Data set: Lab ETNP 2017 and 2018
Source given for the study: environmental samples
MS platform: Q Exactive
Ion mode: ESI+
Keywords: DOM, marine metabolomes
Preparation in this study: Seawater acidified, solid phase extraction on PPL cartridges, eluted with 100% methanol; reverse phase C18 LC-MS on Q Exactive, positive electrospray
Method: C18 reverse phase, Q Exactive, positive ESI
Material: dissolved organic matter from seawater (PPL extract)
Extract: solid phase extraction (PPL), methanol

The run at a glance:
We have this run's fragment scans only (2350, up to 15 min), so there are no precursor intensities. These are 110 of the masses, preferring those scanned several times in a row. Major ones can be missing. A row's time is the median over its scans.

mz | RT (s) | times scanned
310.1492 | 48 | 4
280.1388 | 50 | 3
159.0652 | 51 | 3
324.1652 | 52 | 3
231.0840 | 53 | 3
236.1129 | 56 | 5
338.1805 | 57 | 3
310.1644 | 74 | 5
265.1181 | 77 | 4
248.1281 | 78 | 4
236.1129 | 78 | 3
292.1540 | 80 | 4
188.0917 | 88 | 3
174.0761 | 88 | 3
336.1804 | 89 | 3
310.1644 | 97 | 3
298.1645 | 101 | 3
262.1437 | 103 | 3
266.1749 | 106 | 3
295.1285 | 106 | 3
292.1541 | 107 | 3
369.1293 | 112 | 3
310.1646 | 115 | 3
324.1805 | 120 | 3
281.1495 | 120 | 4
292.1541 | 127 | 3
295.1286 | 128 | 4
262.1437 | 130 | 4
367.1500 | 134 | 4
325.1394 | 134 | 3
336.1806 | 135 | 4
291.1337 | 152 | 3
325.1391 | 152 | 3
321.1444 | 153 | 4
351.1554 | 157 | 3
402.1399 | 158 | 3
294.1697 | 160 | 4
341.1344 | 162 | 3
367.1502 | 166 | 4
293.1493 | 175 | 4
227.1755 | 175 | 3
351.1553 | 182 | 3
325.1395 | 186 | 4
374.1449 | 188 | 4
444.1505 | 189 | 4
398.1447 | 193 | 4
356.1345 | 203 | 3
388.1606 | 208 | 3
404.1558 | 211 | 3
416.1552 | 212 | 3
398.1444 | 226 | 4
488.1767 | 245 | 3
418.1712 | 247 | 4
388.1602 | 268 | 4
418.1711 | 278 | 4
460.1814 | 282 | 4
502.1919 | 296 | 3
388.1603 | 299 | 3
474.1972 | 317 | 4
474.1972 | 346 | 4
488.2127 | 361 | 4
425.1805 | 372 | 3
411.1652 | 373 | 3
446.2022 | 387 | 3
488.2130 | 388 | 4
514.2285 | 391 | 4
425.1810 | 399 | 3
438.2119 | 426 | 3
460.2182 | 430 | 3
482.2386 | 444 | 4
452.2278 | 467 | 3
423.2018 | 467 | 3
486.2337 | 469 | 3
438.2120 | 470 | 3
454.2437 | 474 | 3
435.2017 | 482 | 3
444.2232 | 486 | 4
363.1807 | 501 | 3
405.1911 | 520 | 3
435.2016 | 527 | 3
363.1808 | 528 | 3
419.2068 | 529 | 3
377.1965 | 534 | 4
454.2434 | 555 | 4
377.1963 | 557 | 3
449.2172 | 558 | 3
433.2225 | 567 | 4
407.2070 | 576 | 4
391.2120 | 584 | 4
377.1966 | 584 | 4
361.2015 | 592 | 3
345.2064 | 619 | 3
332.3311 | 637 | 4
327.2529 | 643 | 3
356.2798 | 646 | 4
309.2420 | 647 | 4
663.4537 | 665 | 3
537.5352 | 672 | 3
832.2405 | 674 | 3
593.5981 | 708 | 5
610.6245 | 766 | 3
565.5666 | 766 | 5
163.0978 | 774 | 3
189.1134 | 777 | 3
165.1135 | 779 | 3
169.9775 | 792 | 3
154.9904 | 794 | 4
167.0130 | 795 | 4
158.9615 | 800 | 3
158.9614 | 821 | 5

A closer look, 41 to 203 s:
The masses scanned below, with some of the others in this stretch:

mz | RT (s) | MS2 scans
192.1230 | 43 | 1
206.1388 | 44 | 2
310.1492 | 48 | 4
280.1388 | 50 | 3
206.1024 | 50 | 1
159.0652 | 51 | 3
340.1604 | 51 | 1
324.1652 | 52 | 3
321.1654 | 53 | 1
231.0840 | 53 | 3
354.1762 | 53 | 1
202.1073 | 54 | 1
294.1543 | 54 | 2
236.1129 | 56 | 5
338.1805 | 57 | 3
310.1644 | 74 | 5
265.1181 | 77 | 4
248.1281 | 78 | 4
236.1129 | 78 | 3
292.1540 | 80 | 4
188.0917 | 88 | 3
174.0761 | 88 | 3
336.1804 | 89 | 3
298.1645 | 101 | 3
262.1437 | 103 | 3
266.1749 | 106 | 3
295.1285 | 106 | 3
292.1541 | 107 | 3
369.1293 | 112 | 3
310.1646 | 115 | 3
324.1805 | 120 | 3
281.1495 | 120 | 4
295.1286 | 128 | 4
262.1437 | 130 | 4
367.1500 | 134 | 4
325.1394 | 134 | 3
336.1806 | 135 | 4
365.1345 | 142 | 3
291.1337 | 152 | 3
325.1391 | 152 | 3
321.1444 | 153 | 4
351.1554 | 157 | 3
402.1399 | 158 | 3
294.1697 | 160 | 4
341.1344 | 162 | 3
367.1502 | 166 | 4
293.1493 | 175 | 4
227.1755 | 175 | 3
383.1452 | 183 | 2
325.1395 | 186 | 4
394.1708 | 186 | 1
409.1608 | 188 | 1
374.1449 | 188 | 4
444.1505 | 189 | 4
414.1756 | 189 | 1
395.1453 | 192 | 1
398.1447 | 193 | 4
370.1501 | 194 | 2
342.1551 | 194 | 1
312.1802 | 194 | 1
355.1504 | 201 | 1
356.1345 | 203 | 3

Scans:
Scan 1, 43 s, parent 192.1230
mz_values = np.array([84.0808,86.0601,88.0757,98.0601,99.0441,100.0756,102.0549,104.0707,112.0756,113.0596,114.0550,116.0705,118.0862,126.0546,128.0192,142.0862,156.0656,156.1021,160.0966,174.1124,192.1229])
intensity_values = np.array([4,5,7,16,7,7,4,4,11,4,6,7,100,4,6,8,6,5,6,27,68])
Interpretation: Ion C8H18NO4+, likely [M+H]+ of C8H17NO4; structure open. (p = 0.92).
Fragment ions: m/z 192.1229 precursor; m/z 174.1124 C8H16NO3+ (H2O lost); m/z 160.0966 C7H14NO3+ (CH4O lost); m/z 156.1021 C8H14NO2+ (2 H2O lost); m/z 142.0862 C7H12NO2+; m/z 118.0862 C5H12NO2+ (C3H6O2 lost); m/z 116.0705 C5H10NO2+ (C3H8O2 lost); m/z 114.0550 C5H8NO2+; m/z 112.0756 C6H10NO+; m/z 100.0756 C5H10NO+ (C3H8O3 lost); m/z 99.0441 C5H7O2+; m/z 98.0601 C5H8NO+; m/z 88.0757 C4H10NO+ (C4H8O3 lost); m/z 86.0601 C4H8NO+ (C4H10O3 lost); m/z 84.0808 C5H10N+ (C3H8O4 lost)

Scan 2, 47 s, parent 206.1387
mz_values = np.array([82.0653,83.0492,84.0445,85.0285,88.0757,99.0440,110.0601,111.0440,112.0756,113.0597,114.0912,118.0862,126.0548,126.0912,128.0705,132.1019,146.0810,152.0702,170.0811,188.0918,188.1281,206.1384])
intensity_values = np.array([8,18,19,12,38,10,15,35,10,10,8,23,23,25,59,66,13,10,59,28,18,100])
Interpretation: Ion formula C9H20NO4+; adduct and structure open. (p = 1.00).
Fragment ions: m/z 206.1384 precursor; m/z 188.1281 C9H18NO3+ (H2O lost); m/z 146.0810 C6H12NO3+ (C3H8O lost); m/z 132.1019 C6H14NO2+ (C3H6O2 lost); m/z 128.0705 C6H10NO2+; m/z 126.0912 C7H12NO+; m/z 126.0548 C6H8NO2+; m/z 118.0862 C5H12NO2+ (C4H8O2 lost); m/z 114.0912 C6H12NO+ (C3H8O3 lost); m/z 113.0597 C6H9O2+; m/z 112.0756 C6H10NO+; m/z 111.0440 C6H7O2+; m/z 110.0601 C6H8NO+; m/z 99.0440 C5H7O2+; m/z 88.0757 C4H10NO+ (C5H10O3 lost); m/z 85.0285 C4H5O2+; m/z 84.0445 C4H6NO+; m/z 83.0492 C5H7O+; m/z 82.0653 C5H8N+

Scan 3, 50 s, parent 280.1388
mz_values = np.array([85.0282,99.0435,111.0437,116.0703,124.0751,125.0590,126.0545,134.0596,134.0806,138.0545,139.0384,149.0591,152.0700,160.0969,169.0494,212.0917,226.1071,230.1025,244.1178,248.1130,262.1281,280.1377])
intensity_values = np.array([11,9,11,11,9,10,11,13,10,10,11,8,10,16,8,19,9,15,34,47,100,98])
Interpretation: Ion C11H22NO7+, likely [M+H]+ of C11H21NO7; structure open. (p = 0.86).
Fragment ions: m/z 280.1377 precursor; m/z 262.1281 C11H20NO6+ (H2O lost); m/z 248.1130 C10H18NO6+ (CH4O lost); m/z 244.1178 C11H18NO5+ (2 H2O lost); m/z 230.1025 C10H16NO5+; m/z 226.1071 C11H16NO4+ (3 H2O lost); m/z 212.0917 C10H14NO4+; m/z 169.0494 C8H9O4+; m/z 160.0969 C7H14NO3+ (C4H8O4 lost); m/z 152.0700 C8H10NO2+; m/z 149.0591 C9H9O2+; m/z 139.0384 C7H7O3+; m/z 138.0545 C7H8NO2+; m/z 134.0806 C5H12NO3+ (C6H10O4 lost); m/z 134.0596 C8H8NO+; m/z 126.0545 C6H8NO2+; m/z 125.0590 C7H9O2+; m/z 124.0751 C7H10NO+; m/z 116.0703 C5H10NO2+ (C6H12O5 lost); m/z 111.0437 C6H7O2+; m/z 99.0435 C5H7O2+ (C6H15NO5 lost); m/z 85.0282 C4H5O2+ (C7H17NO5 lost)

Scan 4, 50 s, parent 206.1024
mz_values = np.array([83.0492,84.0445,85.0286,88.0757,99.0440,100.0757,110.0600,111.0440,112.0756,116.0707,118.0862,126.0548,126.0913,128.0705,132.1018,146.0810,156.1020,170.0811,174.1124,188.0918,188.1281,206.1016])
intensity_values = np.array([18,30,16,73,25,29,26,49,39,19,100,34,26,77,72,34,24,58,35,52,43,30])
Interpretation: Ion C8H16NO5+, likely [M+H]+ of C8H15NO5; structure open. (p = 0.92).
Fragment ions: m/z 206.1016 precursor; m/z 188.0918 C8H14NO4+ (H2O lost); m/z 170.0811 C8H12NO3+ (2 H2O lost); m/z 146.0810 C6H12NO3+ (C2H4O2 lost); m/z 132.1018 C6H14NO2+ (C2H2O3 lost); m/z 128.0705 C6H10NO2+ (C2H6O3 lost); m/z 126.0913 C7H12NO+ (CH4O4 lost); m/z 126.0548 C6H8NO2+; m/z 118.0862 C5H12NO2+ (C3H4O3 lost); m/z 116.0707 C5H10NO2+ (C3H6O3 lost); m/z 112.0756 C6H10NO+ (C2H6O4 lost); m/z 111.0440 C6H7O2+; m/z 110.0600 C6H8NO+; m/z 100.0757 C5H10NO+ (C3H6O4 lost); m/z 99.0440 C5H7O2+ (C3H9NO3 lost); m/z 88.0757 C4H10NO+ (C4H6O4 lost); m/z 85.0286 C4H5O2+ (C4H11NO3 lost); m/z 84.0445 C4H6NO+ (C4H10O4 lost); m/z 83.0492 C5H7O+ (C3H9NO4 lost)

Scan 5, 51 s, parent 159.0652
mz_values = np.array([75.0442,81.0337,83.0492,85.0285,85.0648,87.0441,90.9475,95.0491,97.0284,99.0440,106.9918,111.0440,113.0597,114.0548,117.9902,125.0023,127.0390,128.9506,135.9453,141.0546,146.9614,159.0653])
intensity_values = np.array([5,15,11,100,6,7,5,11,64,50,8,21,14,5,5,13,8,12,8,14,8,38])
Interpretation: Ion formula C7H11O4+; adduct and structure open. (p = 1.00).
Fragment ions: m/z 159.0653 precursor; m/z 141.0546 C7H9O3+ (H2O lost); m/z 127.0390 C6H7O3+ (CH4O lost); m/z 113.0597 C6H9O2+ (CH2O2 lost); m/z 111.0440 C6H7O2+ (CH4O2 lost); m/z 99.0440 C5H7O2+ (C2H4O2 lost); m/z 97.0284 C5H5O2+ (C2H6O2 lost); m/z 95.0491 C6H7O+ (CH2O2 + H2O lost); m/z 87.0441 C4H7O2+ (C3H4O2 lost); m/z 85.0648 C5H9O+ (C2H2O3 lost); m/z 85.0285 C4H5O2+ (C3H6O2 lost); m/z 83.0492 C5H7O+ (C2H4O3 lost); m/z 81.0337 C5H5O+ (C2H6O3 lost); m/z 75.0442 C3H7O2+ (C4H4O2 lost)

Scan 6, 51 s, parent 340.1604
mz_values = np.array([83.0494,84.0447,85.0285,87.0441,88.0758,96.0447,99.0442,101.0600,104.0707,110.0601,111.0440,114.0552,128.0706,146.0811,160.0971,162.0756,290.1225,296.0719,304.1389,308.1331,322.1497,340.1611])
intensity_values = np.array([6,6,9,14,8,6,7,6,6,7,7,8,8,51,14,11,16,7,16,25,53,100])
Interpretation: Ion formula C13H26NO9+; adduct and structure open. (p = 0.99).
Fragment ions: m/z 340.1611 precursor; m/z 322.1497 C13H24NO8+ (H2O lost); m/z 308.1331 C12H22NO8+ (CH4O lost); m/z 304.1389 C13H22NO7+ (2 H2O lost); m/z 290.1225 C12H20NO7+; m/z 162.0756 C6H12NO4+ (C7H14O5 lost); m/z 160.0971 C7H14NO3+ (C6H12O6 lost); m/z 146.0811 C6H12NO3+ (C7H14O6 lost); m/z 128.0706 C6H10NO2+; m/z 114.0552 C5H8NO2+; m/z 111.0440 C6H7O2+; m/z 110.0601 C6H8NO+; m/z 104.0707 C4H10NO2+; m/z 101.0600 C5H9O2+; m/z 99.0442 C5H7O2+; m/z 96.0447 C5H6NO+; m/z 88.0758 C4H10NO+; m/z 87.0441 C4H7O2+; m/z 85.0285 C4H5O2+; m/z 84.0447 C4H6NO+; m/z 83.0494 C5H7O+

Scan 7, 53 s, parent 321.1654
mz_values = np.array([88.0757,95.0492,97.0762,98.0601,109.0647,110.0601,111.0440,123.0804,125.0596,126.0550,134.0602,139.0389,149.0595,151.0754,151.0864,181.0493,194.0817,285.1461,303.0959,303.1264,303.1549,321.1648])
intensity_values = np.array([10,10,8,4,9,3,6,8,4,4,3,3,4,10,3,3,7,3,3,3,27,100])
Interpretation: Ion formula probably C13H25N2O7+. (p = 0.84).
Fragment ions: m/z 321.1648 precursor; m/z 303.1549 C13H23N2O6+ (H2O lost); m/z 194.0817 C10H12NO3+; m/z 151.0864 C8H11N2O+; m/z 151.0754 C9H11O2+; m/z 149.0595 C9H9O2+; m/z 139.0389 C7H7O3+; m/z 134.0602 C8H8NO+; m/z 126.0550 C6H8NO2+ (C7H17NO5 lost); m/z 125.0596 C7H9O2+ (C6H16N2O5 lost); m/z 123.0804 C8H11O+ (C5H14N2O6 lost); m/z 111.0440 C6H7O2+; m/z 110.0601 C6H8NO+; m/z 109.0647 C7H9O+; m/z 98.0601 C5H8NO+; m/z 97.0762 C5H9N2+; m/z 95.0492 C6H7O+; m/z 88.0757 C4H10NO+

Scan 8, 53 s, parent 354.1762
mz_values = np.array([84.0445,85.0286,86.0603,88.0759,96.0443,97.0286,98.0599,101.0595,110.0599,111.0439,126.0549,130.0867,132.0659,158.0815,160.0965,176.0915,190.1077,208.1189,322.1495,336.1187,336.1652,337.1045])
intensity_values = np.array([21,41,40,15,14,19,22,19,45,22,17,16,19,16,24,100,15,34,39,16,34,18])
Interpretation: Ion formula C14H28NO9+; adduct and structure open. (p = 0.97). Class: Organooxygen compounds.
Fragment ions: m/z 336.1652 C14H26NO8+ (H2O lost); m/z 322.1495 C13H24NO8+ (CH4O lost); m/z 208.1189 C8H18NO5+ (C6H10O4 lost); m/z 190.1077 C8H16NO4+ (C6H12O5 lost); m/z 176.0915 C7H14NO4+ (C7H14O5 lost); m/z 160.0965 C7H14NO3+ (C7H14O6 lost); m/z 158.0815 C7H12NO3+ (C7H16O6 lost); m/z 132.0659 C5H10NO3+; m/z 130.0867 C6H12NO2+; m/z 126.0549 C6H8NO2+; m/z 111.0439 C6H7O2+; m/z 110.0599 C6H8NO+; m/z 101.0595 C5H9O2+; m/z 98.0599 C5H8NO+; m/z 97.0286 C5H5O2+; m/z 96.0443 C5H6NO+; m/z 88.0759 C4H10NO+; m/z 86.0603 C4H8NO+; m/z 85.0286 C4H5O2+; m/z 84.0445 C4H6NO+

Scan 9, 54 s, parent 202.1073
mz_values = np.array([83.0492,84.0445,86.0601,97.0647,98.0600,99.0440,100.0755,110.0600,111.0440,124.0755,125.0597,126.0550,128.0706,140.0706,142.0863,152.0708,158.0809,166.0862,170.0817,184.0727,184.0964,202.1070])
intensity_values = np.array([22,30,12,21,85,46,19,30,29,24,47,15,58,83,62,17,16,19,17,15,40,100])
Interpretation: Ion formula C9H16NO4+; adduct and structure open. (p = 1.00).
Fragment ions: m/z 202.1070 precursor; m/z 184.0964 C9H14NO3+ (H2O lost); m/z 170.0817 C8H12NO3+ (CH4O lost); m/z 166.0862 C9H12NO2+ (2 H2O lost); m/z 158.0809 C7H12NO3+ (C2H4O lost); m/z 152.0708 C8H10NO2+; m/z 142.0863 C7H12NO2+ (C2H4O2 lost); m/z 140.0706 C7H10NO2+ (C2H6O2 lost); m/z 128.0706 C6H10NO2+ (C3H6O2 lost); m/z 126.0550 C6H8NO2+ (C3H8O2 lost); m/z 125.0597 C7H9O2+ (C2H7NO2 lost); m/z 124.0755 C7H10NO+ (C2H6O3 lost); m/z 111.0440 C6H7O2+ (C3H9NO2 lost); m/z 110.0600 C6H8NO+ (C3H8O3 lost); m/z 100.0755 C5H10NO+ (C4H6O3 lost); m/z 99.0440 C5H7O2+ (C4H9NO2 lost); m/z 98.0600 C5H8NO+ (C4H8O3 lost); m/z 97.0647 C6H9O+ (C3H7NO3 lost); m/z 86.0601 C4H8NO+ (C5H8O3 lost); m/z 84.0445 C4H6NO+ (C5H10O3 lost); m/z 83.0492 C5H7O+ (C4H9NO3 lost)

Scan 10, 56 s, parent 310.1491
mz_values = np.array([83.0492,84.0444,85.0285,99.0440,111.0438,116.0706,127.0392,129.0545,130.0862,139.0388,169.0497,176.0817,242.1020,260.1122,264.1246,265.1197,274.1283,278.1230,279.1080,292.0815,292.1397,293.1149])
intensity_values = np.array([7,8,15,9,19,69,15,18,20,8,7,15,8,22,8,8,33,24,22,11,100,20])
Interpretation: Ion formula C12H24NO8+; adduct and structure open. (p = 1.00).
Fragment ions: m/z 292.1397 C12H22NO7+ (H2O lost); m/z 279.1080 C11H19O8+ (CH5N lost); m/z 278.1230 C11H20NO7+ (CH4O lost); m/z 274.1283 C12H20NO6+ (2 H2O lost); m/z 260.1122 C11H18NO6+; m/z 242.1020 C11H16NO5+; m/z 169.0497 C8H9O4+; m/z 139.0388 C7H7O3+; m/z 130.0862 C6H12NO2+ (C6H12O6 lost); m/z 129.0545 C6H9O3+ (C6H15NO5 lost); m/z 127.0392 C6H7O3+; m/z 116.0706 C5H10NO2+ (C7H14O6 lost); m/z 111.0438 C6H7O2+; m/z 99.0440 C5H7O2+; m/z 85.0285 C4H5O2+; m/z 84.0444 C4H6NO+; m/z 83.0492 C5H7O+

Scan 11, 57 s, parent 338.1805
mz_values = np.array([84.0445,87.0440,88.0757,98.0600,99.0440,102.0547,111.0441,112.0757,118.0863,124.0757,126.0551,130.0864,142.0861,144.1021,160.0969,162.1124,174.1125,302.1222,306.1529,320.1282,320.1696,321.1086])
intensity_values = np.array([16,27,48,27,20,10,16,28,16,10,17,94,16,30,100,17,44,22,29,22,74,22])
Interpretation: Ion C14H28NO8+, likely [M+H]+ of C14H27NO8; structure open. (p = 0.86).
Fragment ions: m/z 320.1696 C14H26NO7+ (H2O lost); m/z 174.1125 C8H16NO3+ (C6H12O5 lost); m/z 162.1124 C7H16NO3+ (C7H12O5 lost); m/z 160.0969 C7H14NO3+ (C7H14O5 lost); m/z 144.1021 C7H14NO2+ (C7H14O6 lost); m/z 142.0861 C7H12NO2+ (C7H16O6 lost); m/z 130.0864 C6H12NO2+; m/z 126.0551 C6H8NO2+; m/z 124.0757 C7H10NO+; m/z 118.0863 C5H12NO2+; m/z 112.0757 C6H10NO+; m/z 111.0441 C6H7O2+; m/z 102.0547 C4H8NO2+; m/z 99.0440 C5H7O2+; m/z 98.0600 C5H8NO+; m/z 88.0757 C4H10NO+; m/z 87.0440 C4H7O2+; m/z 84.0445 C4H6NO+

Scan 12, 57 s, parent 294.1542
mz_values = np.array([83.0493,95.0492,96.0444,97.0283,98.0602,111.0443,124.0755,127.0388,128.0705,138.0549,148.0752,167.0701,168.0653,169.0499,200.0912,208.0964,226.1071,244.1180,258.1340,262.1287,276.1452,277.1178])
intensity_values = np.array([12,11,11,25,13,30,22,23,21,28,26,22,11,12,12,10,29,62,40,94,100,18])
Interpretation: Ion C12H24NO7+, likely [M+H]+ of C12H23NO7; structure open. (p = 0.94).
Fragment ions: m/z 276.1452 C12H22NO6+ (H2O lost); m/z 262.1287 C11H20NO6+ (CH4O lost); m/z 258.1340 C12H20NO5+ (2 H2O lost); m/z 244.1180 C11H18NO5+; m/z 226.1071 C11H16NO4+; m/z 208.0964 C11H14NO3+; m/z 200.0912 C9H14NO4+; m/z 167.0701 C9H11O3+; m/z 148.0752 C9H10NO+; m/z 138.0549 C7H8NO2+; m/z 128.0705 C6H10NO2+ (C6H14O5 lost); m/z 127.0388 C6H7O3+; m/z 124.0755 C7H10NO+; m/z 111.0443 C6H7O2+; m/z 98.0602 C5H8NO+ (C7H16O6 lost); m/z 97.0283 C5H5O2+; m/z 96.0444 C5H6NO+; m/z 95.0492 C6H7O+; m/z 83.0493 C5H7O+

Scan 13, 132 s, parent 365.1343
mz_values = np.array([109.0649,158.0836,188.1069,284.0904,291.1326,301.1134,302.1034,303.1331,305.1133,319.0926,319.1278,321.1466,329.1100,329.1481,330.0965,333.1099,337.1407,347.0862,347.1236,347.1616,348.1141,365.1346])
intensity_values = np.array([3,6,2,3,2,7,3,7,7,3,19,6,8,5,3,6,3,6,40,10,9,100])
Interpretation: Ion formula probably C17H21N2O7+. (p = 0.65).
Fragment ions: m/z 365.1346 precursor; m/z 347.1236 C17H19N2O6+ (H2O lost); m/z 337.1407 C16H21N2O6+ (CO lost); m/z 333.1099 C16H17N2O6+ (CH4O lost); m/z 330.0965 C17H16NO6+ (H2O + NH3 lost); m/z 319.1278 C16H19N2O5+ (CH2O2 lost); m/z 319.0926 C15H15N2O6+ (C2H6O lost); m/z 305.1133 C15H17N2O5+ (C2H4O2 lost); m/z 303.1331 C16H19N2O4+ (CH2O3 lost); m/z 302.1034 C16H16NO5+ (CH5NO2 lost); m/z 291.1326 C15H19N2O4+ (C2H2O3 lost); m/z 284.0904 C16H14NO4+; m/z 188.1069 C12H14NO+ (C5H7NO6 lost); m/z 158.0836 C10H10N2+•; m/z 109.0649 C7H9O+

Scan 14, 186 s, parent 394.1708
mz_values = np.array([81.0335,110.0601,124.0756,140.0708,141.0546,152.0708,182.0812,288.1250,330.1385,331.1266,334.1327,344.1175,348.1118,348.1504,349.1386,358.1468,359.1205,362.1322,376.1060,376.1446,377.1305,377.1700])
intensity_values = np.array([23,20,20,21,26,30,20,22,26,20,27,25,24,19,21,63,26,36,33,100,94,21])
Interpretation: Low-mass fragments fit 152.0708 C8H10NO2+, 140.0708 C7H10NO2+, 81.0335 C5H5O+. Formula: undetermined. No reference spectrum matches.

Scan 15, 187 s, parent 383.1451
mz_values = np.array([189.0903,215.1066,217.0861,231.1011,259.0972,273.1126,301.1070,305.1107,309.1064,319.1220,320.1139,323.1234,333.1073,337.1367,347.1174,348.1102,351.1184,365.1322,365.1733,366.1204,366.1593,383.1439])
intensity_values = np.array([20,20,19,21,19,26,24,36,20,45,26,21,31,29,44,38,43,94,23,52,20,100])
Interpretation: Precursor loses CH4O to 351.1184, C2H4O2 to 323.1234. Formula: undetermined. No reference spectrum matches.

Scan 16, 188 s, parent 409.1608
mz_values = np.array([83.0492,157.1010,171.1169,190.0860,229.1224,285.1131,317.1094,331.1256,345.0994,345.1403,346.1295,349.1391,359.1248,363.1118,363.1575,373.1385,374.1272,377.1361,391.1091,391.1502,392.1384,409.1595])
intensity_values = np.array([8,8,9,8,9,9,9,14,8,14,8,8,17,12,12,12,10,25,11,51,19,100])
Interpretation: Ion formula probably C19H25N2O8+. Another ion of the same compound would help confirm this. (p = 0.63).
Fragment ions: m/z 409.1595 precursor; m/z 391.1502 C19H23N2O7+ (H2O lost); m/z 377.1361 C18H21N2O7+ (CH4O lost); m/z 373.1385 C19H21N2O6+ (2 H2O lost); m/z 359.1248 C18H19N2O6+; m/z 349.1391 C17H21N2O6+ (C2H4O2 lost); m/z 346.1295 C18H20NO6+ (CH5NO2 lost); m/z 345.1403 C15H23NO8+•; m/z 331.1256 C14H21NO8+•; m/z 317.1094 C13H19NO8+•; m/z 285.1131 C17H17O4+ (C2H8N2O4 lost); m/z 229.1224 C15H17O2+ (C4H8N2O6 lost); m/z 190.0860 C11H12NO2+; m/z 171.1169 C13H15+; m/z 157.1010 C12H13+; m/z 83.0492 C5H7O+

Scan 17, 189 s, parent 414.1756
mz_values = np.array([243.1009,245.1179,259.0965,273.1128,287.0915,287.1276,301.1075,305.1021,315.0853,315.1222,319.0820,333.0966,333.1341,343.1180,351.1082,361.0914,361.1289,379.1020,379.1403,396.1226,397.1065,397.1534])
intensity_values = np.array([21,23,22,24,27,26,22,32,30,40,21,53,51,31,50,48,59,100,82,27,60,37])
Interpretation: Ion C19H28NO9+, likely [M+NH4]+ of C19H24O9; structure open. (p = 0.96).
Fragment ions: m/z 379.1403 C19H23O8+ (H2O + NH3 lost); m/z 361.1289 C19H21O7+ (2 H2O + NH3 lost); m/z 351.1082 C17H19O8+; m/z 343.1180 C19H19O6+; m/z 333.1341 C18H21O6+; m/z 333.0966 C17H17O7+; m/z 319.0820 C16H15O7+; m/z 315.1222 C18H19O5+; m/z 315.0853 C17H15O6+; m/z 305.1021 C16H17O6+; m/z 301.1075 C17H17O5+; m/z 287.1276 C17H19O4+; m/z 287.0915 C16H15O5+; m/z 273.1128 C16H17O4+; m/z 245.1179 C15H17O3+ (C4H11NO6 lost)

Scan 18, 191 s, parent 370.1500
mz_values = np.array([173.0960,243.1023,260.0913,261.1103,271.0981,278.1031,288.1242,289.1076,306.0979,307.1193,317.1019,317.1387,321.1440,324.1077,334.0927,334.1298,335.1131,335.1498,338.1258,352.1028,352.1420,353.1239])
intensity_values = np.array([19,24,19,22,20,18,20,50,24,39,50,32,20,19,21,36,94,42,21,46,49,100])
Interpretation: Precursor loses NH3 to 353.1239, H2O + NH3 to 335.1131, 2 H2O to 334.1298, C2H6O to 324.1077. Formula: undetermined. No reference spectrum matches.

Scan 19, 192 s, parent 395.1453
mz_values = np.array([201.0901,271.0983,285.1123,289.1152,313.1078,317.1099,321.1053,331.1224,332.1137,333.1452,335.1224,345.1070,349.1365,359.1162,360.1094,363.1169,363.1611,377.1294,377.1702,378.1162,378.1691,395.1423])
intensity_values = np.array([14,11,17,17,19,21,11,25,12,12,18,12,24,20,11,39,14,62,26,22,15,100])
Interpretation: Precursor loses H2O + NH3 to 360.1094. Formula: undetermined. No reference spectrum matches.

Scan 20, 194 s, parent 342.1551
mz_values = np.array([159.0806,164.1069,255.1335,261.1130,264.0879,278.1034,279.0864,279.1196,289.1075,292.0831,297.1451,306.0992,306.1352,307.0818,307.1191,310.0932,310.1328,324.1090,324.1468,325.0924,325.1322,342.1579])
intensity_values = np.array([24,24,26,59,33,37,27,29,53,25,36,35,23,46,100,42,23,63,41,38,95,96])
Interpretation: Precursor loses H2O + NH3 to 307.1191, 2 H2O to 306.1352. Formula: undetermined. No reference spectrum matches.

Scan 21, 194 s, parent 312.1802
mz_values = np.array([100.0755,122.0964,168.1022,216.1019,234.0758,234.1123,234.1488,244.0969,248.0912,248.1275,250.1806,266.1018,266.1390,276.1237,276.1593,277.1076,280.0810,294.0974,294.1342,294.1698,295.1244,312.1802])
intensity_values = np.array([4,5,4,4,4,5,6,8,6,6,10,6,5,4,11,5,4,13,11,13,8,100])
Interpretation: Ion formula probably C16H26NO5+. (p = 0.86).
Fragment ions: m/z 312.1802 precursor; m/z 294.1698 C16H24NO4+ (H2O lost); m/z 276.1593 C16H22NO3+ (2 H2O lost); m/z 266.1390 C14H20NO4+ (C2H6O lost); m/z 250.1806 C15H24NO2+ (CH2O3 lost); m/z 248.1275 C14H18NO3+; m/z 234.1488 C14H20NO2+ (C2H6O3 lost); m/z 234.1123 C13H16NO3+; m/z 216.1019 C13H14NO2+; m/z 168.1022 C9H14NO2+ (C7H12O3 lost); m/z 122.0964 C8H12N+ (C8H14O5 lost); m/z 100.0755 C5H10NO+

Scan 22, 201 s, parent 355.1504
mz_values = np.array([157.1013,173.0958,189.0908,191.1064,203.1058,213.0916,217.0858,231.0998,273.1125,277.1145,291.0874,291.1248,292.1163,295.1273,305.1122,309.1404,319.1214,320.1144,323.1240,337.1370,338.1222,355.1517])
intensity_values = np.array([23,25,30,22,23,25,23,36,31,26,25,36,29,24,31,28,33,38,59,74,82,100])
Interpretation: Ion formula C16H23N2O7+; adduct and structure open. Another ion of the same compound would help confirm this. (p = 0.92).
Fragment ions: m/z 355.1517 precursor; m/z 338.1222 C16H20NO7+ (NH3 lost); m/z 323.1240 C15H19N2O6+ (CH4O lost); m/z 320.1144 C16H18NO6+ (H2O + NH3 lost); m/z 305.1122 C15H17N2O5+; m/z 295.1273 C14H19N2O5+ (C2H4O2 lost); m/z 292.1163 C15H18NO5+ (CH5NO2 lost); m/z 291.0874 C15H15O6+; m/z 217.0858 C13H13O3+ (C3H10N2O4 lost); m/z 213.0916 C14H13O2+; m/z 203.1058 C13H15O2+ (C3H8N2O5 lost); m/z 191.1064 C12H15O2+ (C4H8N2O5 lost); m/z 189.0908 C12H13O2+ (C4H10N2O5 lost); m/z 173.0958 C12H13O+ (C4H10N2O6 lost); m/z 157.1013 C12H13+ (C4H10N2O7 lost)

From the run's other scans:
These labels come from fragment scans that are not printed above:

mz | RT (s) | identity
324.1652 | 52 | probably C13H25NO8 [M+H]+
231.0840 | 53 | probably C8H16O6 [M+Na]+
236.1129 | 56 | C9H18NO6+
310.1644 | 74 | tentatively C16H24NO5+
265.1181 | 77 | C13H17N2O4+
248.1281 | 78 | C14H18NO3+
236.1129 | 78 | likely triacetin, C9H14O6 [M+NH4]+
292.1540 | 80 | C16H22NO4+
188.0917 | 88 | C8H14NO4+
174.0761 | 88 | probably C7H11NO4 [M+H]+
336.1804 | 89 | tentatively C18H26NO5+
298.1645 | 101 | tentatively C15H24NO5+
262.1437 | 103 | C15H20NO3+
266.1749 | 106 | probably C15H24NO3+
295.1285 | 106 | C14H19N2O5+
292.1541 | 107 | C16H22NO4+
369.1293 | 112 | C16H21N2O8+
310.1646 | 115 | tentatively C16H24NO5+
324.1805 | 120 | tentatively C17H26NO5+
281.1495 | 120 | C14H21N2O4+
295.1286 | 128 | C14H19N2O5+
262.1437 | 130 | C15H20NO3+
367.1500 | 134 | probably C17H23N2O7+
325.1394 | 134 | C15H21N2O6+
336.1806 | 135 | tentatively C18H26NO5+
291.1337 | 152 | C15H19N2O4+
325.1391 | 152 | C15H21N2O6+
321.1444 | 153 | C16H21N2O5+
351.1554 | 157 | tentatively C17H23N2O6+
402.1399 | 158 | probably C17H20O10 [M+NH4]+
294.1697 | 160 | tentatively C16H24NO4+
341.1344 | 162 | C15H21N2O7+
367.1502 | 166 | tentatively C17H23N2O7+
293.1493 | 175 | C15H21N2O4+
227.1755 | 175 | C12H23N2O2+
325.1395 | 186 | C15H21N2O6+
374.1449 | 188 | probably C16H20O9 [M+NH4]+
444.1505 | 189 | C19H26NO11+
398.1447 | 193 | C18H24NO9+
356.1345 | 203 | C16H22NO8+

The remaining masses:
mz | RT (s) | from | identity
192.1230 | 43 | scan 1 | probably C8H17NO4 [M+H]+
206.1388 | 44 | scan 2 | C9H20NO4+
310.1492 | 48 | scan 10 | C12H24NO8+
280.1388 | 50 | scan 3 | probably C11H21NO7 [M+H]+
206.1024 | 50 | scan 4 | probably C8H15NO5 [M+H]+
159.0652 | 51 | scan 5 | C7H11O4+
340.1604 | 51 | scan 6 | C13H26NO9+
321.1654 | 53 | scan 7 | tentatively C13H25N2O7+
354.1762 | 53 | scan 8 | C14H28NO9+
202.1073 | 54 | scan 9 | C9H16NO4+
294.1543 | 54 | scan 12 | probably C12H23NO7 [M+H]+
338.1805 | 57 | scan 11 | probably C14H27NO8 [M+H]+
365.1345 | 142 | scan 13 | tentatively C17H21N2O7+
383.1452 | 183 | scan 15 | unassigned
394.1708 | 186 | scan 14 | unassigned
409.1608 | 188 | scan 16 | tentatively C19H25N2O8+
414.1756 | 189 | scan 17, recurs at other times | probably C19H24O9 [M+NH4]+ (perhaps background, or a peak's tail)
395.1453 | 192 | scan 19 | unassigned
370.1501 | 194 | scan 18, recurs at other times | unassigned (perhaps background, or a peak's tail)
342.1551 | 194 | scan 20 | unassigned
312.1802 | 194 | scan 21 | tentatively C16H26NO5+
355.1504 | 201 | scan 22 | probably C16H23N2O7+